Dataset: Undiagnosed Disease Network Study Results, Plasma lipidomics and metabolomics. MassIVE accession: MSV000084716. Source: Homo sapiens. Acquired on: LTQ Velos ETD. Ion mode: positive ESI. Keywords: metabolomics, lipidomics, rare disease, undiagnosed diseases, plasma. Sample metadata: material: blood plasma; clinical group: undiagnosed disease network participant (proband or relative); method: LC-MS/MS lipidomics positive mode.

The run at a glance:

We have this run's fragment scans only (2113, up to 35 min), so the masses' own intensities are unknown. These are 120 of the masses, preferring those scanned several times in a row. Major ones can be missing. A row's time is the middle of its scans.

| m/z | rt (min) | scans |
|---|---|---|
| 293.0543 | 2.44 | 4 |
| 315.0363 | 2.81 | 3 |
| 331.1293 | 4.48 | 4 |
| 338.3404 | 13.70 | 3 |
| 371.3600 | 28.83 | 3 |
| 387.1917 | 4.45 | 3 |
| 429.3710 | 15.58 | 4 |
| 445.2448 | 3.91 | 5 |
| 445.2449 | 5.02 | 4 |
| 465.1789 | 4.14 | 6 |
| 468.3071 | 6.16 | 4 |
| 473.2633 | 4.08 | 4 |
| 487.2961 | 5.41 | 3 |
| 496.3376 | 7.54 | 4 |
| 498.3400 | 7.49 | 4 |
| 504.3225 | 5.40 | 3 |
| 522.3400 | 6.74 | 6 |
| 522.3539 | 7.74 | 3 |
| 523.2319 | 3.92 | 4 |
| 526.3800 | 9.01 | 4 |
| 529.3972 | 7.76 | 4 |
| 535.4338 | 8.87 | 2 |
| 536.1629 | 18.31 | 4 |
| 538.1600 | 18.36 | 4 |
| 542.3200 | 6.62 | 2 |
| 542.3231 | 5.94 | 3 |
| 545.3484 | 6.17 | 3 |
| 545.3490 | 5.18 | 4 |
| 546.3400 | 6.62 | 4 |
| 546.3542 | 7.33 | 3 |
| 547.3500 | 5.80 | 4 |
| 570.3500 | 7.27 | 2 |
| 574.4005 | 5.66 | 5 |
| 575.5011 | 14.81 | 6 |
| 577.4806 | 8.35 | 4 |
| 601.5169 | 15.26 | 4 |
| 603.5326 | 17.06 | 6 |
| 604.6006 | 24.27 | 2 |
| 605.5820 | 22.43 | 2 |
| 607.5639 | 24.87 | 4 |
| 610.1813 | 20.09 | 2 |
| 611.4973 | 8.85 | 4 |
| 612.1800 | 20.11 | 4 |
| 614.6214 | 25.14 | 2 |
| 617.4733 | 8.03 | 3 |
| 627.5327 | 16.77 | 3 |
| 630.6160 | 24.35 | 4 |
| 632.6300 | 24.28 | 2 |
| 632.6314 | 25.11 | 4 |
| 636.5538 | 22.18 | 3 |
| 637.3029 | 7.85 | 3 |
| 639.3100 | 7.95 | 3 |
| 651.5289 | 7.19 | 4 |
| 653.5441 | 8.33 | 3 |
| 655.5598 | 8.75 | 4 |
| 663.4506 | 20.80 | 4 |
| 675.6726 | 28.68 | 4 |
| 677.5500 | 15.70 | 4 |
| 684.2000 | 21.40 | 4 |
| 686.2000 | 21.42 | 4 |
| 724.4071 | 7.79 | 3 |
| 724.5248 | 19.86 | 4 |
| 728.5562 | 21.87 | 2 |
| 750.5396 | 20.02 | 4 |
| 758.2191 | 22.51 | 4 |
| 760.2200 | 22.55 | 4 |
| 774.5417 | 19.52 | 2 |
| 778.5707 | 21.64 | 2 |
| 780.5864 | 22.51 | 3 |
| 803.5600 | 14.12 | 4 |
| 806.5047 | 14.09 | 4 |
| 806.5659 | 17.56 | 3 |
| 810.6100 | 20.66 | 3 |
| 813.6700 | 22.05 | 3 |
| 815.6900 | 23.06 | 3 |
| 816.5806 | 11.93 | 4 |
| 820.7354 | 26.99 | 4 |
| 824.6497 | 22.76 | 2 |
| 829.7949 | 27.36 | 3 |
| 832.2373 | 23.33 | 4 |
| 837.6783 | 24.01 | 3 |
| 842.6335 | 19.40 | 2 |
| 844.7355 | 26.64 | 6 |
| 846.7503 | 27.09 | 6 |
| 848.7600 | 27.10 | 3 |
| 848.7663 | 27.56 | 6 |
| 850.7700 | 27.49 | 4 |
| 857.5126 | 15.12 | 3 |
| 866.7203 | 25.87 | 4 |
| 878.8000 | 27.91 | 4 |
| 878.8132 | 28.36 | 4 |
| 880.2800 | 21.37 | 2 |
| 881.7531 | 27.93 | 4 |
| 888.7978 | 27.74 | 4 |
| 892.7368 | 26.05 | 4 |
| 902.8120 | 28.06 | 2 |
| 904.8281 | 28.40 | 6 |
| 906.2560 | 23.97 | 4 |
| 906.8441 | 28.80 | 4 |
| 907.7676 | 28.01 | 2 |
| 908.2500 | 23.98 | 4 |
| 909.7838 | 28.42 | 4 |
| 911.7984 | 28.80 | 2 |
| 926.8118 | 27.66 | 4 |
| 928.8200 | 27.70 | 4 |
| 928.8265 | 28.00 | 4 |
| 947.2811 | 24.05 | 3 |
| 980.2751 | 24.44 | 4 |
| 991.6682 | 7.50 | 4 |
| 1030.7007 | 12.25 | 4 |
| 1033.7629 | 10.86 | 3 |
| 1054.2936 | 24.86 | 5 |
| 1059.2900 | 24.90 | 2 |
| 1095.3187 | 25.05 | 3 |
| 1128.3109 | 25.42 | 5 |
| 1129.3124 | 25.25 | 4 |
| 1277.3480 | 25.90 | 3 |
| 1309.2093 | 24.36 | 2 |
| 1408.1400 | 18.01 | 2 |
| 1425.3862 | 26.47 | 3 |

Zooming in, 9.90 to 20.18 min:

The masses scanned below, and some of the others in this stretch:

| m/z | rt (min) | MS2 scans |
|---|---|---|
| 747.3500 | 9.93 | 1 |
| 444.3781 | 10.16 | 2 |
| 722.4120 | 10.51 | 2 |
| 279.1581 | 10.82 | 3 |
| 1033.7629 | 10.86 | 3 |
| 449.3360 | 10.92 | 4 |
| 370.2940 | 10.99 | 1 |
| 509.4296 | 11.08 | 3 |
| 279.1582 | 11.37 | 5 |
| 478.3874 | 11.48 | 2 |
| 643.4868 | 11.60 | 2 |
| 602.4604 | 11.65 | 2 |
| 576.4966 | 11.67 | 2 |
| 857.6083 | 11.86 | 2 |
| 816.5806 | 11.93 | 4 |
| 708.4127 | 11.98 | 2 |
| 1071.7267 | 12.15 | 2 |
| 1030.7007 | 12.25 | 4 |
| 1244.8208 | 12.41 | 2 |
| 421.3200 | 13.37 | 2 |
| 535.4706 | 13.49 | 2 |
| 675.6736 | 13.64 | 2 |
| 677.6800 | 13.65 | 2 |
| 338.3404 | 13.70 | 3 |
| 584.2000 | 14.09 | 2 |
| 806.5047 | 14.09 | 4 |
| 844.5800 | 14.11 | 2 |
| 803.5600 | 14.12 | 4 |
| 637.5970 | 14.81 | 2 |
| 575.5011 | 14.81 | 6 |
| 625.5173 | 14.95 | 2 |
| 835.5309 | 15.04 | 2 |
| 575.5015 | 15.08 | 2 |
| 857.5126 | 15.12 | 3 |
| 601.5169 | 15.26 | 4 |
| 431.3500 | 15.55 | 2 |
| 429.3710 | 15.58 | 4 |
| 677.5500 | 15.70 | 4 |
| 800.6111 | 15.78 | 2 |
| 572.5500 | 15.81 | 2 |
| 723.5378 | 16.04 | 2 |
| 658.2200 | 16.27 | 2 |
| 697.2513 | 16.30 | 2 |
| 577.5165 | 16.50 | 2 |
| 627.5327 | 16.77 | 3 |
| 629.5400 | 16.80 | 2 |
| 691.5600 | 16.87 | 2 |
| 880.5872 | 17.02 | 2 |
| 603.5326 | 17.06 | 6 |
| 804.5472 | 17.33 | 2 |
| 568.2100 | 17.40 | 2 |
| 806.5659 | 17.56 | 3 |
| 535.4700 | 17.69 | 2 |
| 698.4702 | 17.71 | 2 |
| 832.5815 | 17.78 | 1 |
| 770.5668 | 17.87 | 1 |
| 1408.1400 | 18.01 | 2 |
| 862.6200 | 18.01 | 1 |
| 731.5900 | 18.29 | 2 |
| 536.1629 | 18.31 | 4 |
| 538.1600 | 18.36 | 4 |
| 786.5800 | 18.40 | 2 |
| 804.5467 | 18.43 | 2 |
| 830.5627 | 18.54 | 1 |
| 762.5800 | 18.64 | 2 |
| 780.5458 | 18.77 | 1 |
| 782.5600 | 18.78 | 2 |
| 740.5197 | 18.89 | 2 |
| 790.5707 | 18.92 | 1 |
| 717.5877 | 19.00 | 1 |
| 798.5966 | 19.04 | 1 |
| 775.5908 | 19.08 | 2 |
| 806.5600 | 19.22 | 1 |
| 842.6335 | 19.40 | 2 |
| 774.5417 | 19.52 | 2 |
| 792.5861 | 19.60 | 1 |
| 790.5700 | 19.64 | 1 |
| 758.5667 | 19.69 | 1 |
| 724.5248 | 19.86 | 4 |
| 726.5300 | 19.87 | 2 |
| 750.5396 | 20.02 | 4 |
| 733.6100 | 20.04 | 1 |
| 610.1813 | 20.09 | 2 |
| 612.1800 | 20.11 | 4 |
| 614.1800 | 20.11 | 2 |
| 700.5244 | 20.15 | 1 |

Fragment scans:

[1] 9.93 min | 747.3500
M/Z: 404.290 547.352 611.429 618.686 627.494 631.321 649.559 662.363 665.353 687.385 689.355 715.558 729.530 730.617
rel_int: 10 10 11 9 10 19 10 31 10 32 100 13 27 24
Tentative formulas, best first: C41H56N4O3PS2+ 0.08. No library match.

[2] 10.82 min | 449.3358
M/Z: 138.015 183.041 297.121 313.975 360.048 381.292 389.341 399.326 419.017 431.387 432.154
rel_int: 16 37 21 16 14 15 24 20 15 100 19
Best ion formula, uncertain: C26H45N2O4+. This scan alone may not settle the call.

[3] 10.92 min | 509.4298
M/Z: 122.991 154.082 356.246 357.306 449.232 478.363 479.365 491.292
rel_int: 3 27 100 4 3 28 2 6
Best ion formula, uncertain: C30H57N2O4+. This scan alone may not settle the call. Some main peaks are unassigned, so the spectrum may be mixed.

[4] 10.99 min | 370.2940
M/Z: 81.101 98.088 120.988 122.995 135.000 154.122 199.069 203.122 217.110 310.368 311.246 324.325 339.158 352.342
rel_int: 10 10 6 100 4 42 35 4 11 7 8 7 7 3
Best ion formula, uncertain: C21H40NO4+.

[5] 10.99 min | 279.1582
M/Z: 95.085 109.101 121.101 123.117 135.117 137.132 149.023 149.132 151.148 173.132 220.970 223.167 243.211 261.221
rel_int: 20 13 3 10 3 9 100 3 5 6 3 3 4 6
C16H23O4+; most likely C16H22O4 as [M+H]+. No structure assigned. Confidence 0.94.
Peaks:
  173.132 C13H17+
  151.148 C11H19+
  149.023 C8H5O3+
  137.132 C10H17+
  123.117 C9H15+
  109.101 C8H13+
  95.085 C7H11+

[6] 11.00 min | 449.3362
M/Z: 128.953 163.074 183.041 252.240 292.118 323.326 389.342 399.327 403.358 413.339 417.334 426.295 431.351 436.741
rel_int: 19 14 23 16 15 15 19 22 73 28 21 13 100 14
Best ion formula, uncertain: C26H45N2O4+. This scan alone may not settle the call.

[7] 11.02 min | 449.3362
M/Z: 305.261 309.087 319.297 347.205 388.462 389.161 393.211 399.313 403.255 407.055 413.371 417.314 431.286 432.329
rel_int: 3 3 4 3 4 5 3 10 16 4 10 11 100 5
Best ion formula, uncertain: C26H45N2O4+. This scan alone may not settle the call. Some main peaks are unassigned, so the spectrum may be mixed.

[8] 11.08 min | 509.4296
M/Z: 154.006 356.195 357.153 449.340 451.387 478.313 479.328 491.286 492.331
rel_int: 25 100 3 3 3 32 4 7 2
Best ion formula, uncertain: C30H57N2O4+. This scan alone may not settle the call.

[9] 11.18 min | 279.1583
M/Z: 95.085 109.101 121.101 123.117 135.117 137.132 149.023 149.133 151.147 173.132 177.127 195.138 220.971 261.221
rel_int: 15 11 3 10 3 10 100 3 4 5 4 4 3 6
C16H23O4+; most likely C16H22O4 as [M+H]+. No structure assigned. Confidence 0.99. Likely class: Benzene and substituted derivatives.
Peaks:
  173.132 C13H17+
  151.147 C11H19+
  149.023 C8H5O3+
  137.132 C10H17+
  123.117 C9H15+
  109.101 C8H13+
  95.085 C7H11+

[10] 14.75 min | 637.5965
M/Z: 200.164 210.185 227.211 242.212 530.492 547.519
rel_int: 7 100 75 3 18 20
Tentative formulas, best first: C38H77N4O3+ 0.18. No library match.

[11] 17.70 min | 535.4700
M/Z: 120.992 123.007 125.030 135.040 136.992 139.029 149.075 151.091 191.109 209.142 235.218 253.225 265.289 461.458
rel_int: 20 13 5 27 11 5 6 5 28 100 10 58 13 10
Ion formula C34H63O4+; adduct and structure open. This scan alone may not settle the call. Some main peaks are unassigned, so the spectrum may be mixed.

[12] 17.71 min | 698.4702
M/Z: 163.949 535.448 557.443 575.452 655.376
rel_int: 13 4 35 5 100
Ion formula C36H70NNaO8P+; adduct and structure open. This scan alone may not settle the call. Some main peaks are unassigned, so the spectrum may be mixed.

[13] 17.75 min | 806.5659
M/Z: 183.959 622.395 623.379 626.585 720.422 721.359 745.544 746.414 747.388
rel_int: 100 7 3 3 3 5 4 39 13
Best ion formula, uncertain: C46H81NO8P+. This scan alone may not settle the call. Some main peaks are unassigned, so the spectrum may be mixed.

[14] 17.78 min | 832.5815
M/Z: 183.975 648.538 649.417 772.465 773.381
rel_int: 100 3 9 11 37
Best ion formula, uncertain: C48H83NO8P+.

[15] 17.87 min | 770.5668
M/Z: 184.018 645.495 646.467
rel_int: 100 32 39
Best ion formula, uncertain: C43H81NO8P+. This scan alone may not settle the call. Some main peaks are unassigned, so the spectrum may be mixed.

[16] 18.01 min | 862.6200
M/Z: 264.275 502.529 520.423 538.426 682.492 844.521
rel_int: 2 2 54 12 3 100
Ion formula C46H88NO13+; adduct and structure open. This scan alone may not settle the call. Some main peaks are unassigned, so the spectrum may be mixed.

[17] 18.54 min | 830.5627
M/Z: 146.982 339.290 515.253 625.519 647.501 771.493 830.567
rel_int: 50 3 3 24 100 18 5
C46H82NNaO8P+; most likely C46H82NO8P as [M+Na]+. No structure assigned. Confidence 0.78. Likely class: Glycerophospholipids.
Peaks:
  830.567 precursor
  771.493 C43H73NaO8P+ (loss of C3H9N)
  625.519 C41H69O4+
  146.982 C2H5NaO4P+

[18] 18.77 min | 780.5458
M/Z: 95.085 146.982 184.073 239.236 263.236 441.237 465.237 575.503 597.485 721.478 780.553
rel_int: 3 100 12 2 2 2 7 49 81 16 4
C42H80NNaO8P+; most likely C42H80NO8P as [M+Na]+. No structure assigned. Confidence 0.83. Likely class: Glycerophospholipids.
Peaks:
  780.553 precursor
  721.478 C39H71NaO8P+ (loss of C3H9N)
  465.237 C23H39NaO6P+
  146.982 C2H5NaO4P+

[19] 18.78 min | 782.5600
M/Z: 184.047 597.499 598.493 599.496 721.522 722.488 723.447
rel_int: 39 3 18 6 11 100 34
Best ion formula, uncertain: C42H82NNaO8P+. This scan alone may not settle the call.

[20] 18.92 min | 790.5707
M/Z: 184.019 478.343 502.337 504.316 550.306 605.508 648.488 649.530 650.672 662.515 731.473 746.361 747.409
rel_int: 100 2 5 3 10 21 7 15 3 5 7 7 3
Best ion formula, uncertain: C46H81NO7P+. This scan alone may not settle the call. Some main peaks are unassigned, so the spectrum may be mixed.

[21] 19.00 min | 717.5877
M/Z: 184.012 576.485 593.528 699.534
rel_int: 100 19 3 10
Likely the lipid SM 35:1;O2 (C40H81N2O6P, [M+H]+). Confidence 0.72.

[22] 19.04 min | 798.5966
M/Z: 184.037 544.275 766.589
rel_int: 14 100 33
Best ion formula, uncertain: C45H85NO8P+. Some main peaks are unassigned, so the spectrum may be mixed.

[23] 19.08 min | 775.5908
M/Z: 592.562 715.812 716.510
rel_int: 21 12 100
Best ion formula, uncertain: C42H84N2O8P+. This ion alone may not settle the call.

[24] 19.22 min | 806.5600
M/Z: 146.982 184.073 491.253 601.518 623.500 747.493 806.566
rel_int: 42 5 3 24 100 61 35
Likely the lipid PC 36:3 (C44H82NO8P, [M+Na]+). Confidence 0.84.
Peaks:
  806.566 precursor
  747.493 C41H73NaO8P+ (loss of C3H9N)
  601.518 C39H69O4+
  146.982 C2H5NaO4P+

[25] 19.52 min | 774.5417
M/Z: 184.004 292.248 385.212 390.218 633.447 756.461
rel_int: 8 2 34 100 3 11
Tentatively the lipid PE 40:6 (C45H78NO8P, [M+H-H2O]+). Confidence 0.67.
Peaks:
  390.218 C22H33NO3P+
  385.212 C20H34O5P+

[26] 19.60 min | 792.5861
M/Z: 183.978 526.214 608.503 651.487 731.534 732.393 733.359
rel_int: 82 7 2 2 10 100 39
Best ion formula, uncertain: C46H83NO7P+. This scan alone may not settle the call. Some main peaks are unassigned, so the spectrum may be mixed.

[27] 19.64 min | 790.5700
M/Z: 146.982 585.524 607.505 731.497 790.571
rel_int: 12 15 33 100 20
C44H82NNaO7P+; most likely C44H82NO7P as [M+Na]+. No structure assigned. Confidence 0.77.
Peaks:
  790.571 precursor
  731.497 C41H73NaO7P+ (loss of C3H9N)
  585.524 C39H69O3+
  146.982 C2H5NaO4P+

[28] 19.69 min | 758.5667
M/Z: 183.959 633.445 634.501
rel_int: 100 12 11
Ion formula C42H81NO8P+; adduct and structure open. This scan alone may not settle the call. Some main peaks are unassigned, so the spectrum may be mixed.

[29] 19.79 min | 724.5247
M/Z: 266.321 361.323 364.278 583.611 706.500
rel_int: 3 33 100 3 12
Best ion formula, uncertain: C41H75NO7P+. This scan alone may not settle the call.

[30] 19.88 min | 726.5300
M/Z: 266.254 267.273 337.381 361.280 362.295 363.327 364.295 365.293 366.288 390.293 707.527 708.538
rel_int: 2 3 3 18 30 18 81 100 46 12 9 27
Best ion formula, uncertain: C41H75NO7P+. The selected precursor is its M+2 isotope peak. Confidence 0.51.

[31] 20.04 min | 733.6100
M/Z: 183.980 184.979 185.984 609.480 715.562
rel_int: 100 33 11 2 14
Best ion formula, uncertain: C41H84N2O6P+. The selected precursor is its M+2 isotope peak.

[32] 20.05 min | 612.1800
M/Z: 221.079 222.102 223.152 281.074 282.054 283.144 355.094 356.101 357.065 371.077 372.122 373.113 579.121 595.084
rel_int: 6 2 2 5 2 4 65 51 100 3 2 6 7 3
Tentative formulas, best first: C29H30N3O12+ 0.12. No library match.

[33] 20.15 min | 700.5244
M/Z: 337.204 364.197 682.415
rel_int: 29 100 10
Best ion formula, uncertain: C39H75NO7P+. This scan alone may not settle the call.

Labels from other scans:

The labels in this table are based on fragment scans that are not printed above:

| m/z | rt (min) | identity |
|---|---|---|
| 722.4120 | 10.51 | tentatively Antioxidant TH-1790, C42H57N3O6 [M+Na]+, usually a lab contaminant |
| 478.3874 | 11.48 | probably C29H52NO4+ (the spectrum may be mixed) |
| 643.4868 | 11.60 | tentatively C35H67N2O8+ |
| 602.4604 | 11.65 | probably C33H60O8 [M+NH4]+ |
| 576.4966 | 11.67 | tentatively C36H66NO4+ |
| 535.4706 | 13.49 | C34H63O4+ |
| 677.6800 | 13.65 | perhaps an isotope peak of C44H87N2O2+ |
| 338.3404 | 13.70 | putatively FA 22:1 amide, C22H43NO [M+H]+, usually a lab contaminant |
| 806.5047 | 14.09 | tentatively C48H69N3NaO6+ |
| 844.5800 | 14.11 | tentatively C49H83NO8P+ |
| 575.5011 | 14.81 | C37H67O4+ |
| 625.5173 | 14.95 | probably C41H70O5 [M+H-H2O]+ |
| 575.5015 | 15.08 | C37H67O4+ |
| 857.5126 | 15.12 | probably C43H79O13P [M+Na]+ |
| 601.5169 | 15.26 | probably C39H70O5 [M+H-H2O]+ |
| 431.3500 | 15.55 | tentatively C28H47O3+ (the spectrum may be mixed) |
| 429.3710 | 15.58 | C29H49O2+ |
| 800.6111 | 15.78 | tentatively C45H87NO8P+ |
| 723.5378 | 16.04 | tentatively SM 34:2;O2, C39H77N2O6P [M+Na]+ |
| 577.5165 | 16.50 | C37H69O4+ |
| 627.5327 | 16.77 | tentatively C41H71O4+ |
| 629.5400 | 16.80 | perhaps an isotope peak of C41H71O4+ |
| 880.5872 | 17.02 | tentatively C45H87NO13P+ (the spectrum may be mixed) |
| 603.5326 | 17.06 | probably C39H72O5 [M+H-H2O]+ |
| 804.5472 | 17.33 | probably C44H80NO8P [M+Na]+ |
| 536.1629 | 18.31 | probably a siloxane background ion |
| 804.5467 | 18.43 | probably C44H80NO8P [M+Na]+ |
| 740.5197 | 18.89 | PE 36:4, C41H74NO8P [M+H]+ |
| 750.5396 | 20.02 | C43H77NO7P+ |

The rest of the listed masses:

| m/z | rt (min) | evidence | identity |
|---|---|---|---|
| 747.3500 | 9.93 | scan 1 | no label |
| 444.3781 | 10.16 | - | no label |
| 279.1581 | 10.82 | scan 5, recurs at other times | probably C16H22O4 [M+H]+ (perhaps background, or a peak's tail) |
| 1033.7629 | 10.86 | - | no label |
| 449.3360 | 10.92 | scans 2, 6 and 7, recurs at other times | tentatively C26H45N2O4+ (perhaps background, or a peak's tail) |
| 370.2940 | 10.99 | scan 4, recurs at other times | tentatively C21H40NO4+ (perhaps background, or a peak's tail) |
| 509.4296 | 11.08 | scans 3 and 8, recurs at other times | tentatively C30H57N2O4+ (the spectrum may be mixed) (perhaps background, or a peak's tail) |
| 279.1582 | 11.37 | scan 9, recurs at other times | probably C16H22O4 [M+H]+ (perhaps background, or a peak's tail) |
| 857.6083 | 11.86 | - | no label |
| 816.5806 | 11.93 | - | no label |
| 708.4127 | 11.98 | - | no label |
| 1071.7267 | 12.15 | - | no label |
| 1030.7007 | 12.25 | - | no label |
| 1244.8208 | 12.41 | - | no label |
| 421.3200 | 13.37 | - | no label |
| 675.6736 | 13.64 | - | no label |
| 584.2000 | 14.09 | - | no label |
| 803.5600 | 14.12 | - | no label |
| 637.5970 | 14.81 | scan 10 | no label |
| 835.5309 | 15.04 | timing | probably [M+H]+ of the molecule that gives 857.5126 (C43H79O13P) |
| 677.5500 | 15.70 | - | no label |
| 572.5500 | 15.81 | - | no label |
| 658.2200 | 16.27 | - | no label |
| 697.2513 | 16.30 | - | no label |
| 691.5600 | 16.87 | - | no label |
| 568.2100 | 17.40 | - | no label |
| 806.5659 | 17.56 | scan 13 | tentatively C46H81NO8P+ (the spectrum may be mixed) |
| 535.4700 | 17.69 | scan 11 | probably C34H63O4+ (the spectrum may be mixed) |
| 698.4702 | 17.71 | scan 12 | probably C36H70NNaO8P+ (the spectrum may be mixed) |
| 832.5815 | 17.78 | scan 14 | tentatively C48H83NO8P+ |
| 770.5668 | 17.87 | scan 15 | tentatively C43H81NO8P+ (the spectrum may be mixed) |
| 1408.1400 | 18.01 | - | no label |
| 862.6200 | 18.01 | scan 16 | probably C46H88NO13+ (the spectrum may be mixed) |
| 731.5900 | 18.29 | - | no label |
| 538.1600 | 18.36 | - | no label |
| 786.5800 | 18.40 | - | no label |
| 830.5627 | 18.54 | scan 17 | probably C46H82NO8P [M+Na]+ |
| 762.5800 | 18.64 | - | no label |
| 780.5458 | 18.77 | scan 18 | probably C42H80NO8P [M+Na]+ |
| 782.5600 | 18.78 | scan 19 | tentatively C42H82NNaO8P+ |
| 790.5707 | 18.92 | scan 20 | tentatively C46H81NO7P+ (the spectrum may be mixed) |
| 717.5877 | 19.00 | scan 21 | likely SM 35:1;O2, C40H81N2O6P [M+H]+ |
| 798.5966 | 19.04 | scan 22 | tentatively C45H85NO8P+ (the spectrum may be mixed) |
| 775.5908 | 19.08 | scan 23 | tentatively C42H84N2O8P+ |
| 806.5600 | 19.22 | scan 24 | likely PC 36:3, C44H82NO8P [M+Na]+ |
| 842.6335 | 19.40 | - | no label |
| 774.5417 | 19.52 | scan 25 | tentatively PE 40:6, C45H78NO8P [M+H-H2O]+ |
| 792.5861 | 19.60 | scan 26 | tentatively C46H83NO7P+ (the spectrum may be mixed) |
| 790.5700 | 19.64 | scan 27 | probably C44H82NO7P [M+Na]+ |
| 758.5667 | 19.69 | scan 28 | probably C42H81NO8P+ (the spectrum may be mixed) |
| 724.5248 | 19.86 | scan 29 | tentatively C41H75NO7P+ |
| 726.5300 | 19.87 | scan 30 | perhaps an isotope peak of C41H75NO7P+ |
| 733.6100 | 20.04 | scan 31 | perhaps an isotope peak of C41H84N2O6P+ |
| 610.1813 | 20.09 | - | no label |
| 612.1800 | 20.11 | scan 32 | no label |
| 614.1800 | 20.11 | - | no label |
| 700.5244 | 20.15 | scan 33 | tentatively C39H75NO7P+ |

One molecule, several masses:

- At 15.12 min, 2 masses probably come from one molecule, C43H79O13P: 857.5126 [M+Na]+ and 835.5309 [M+H]+.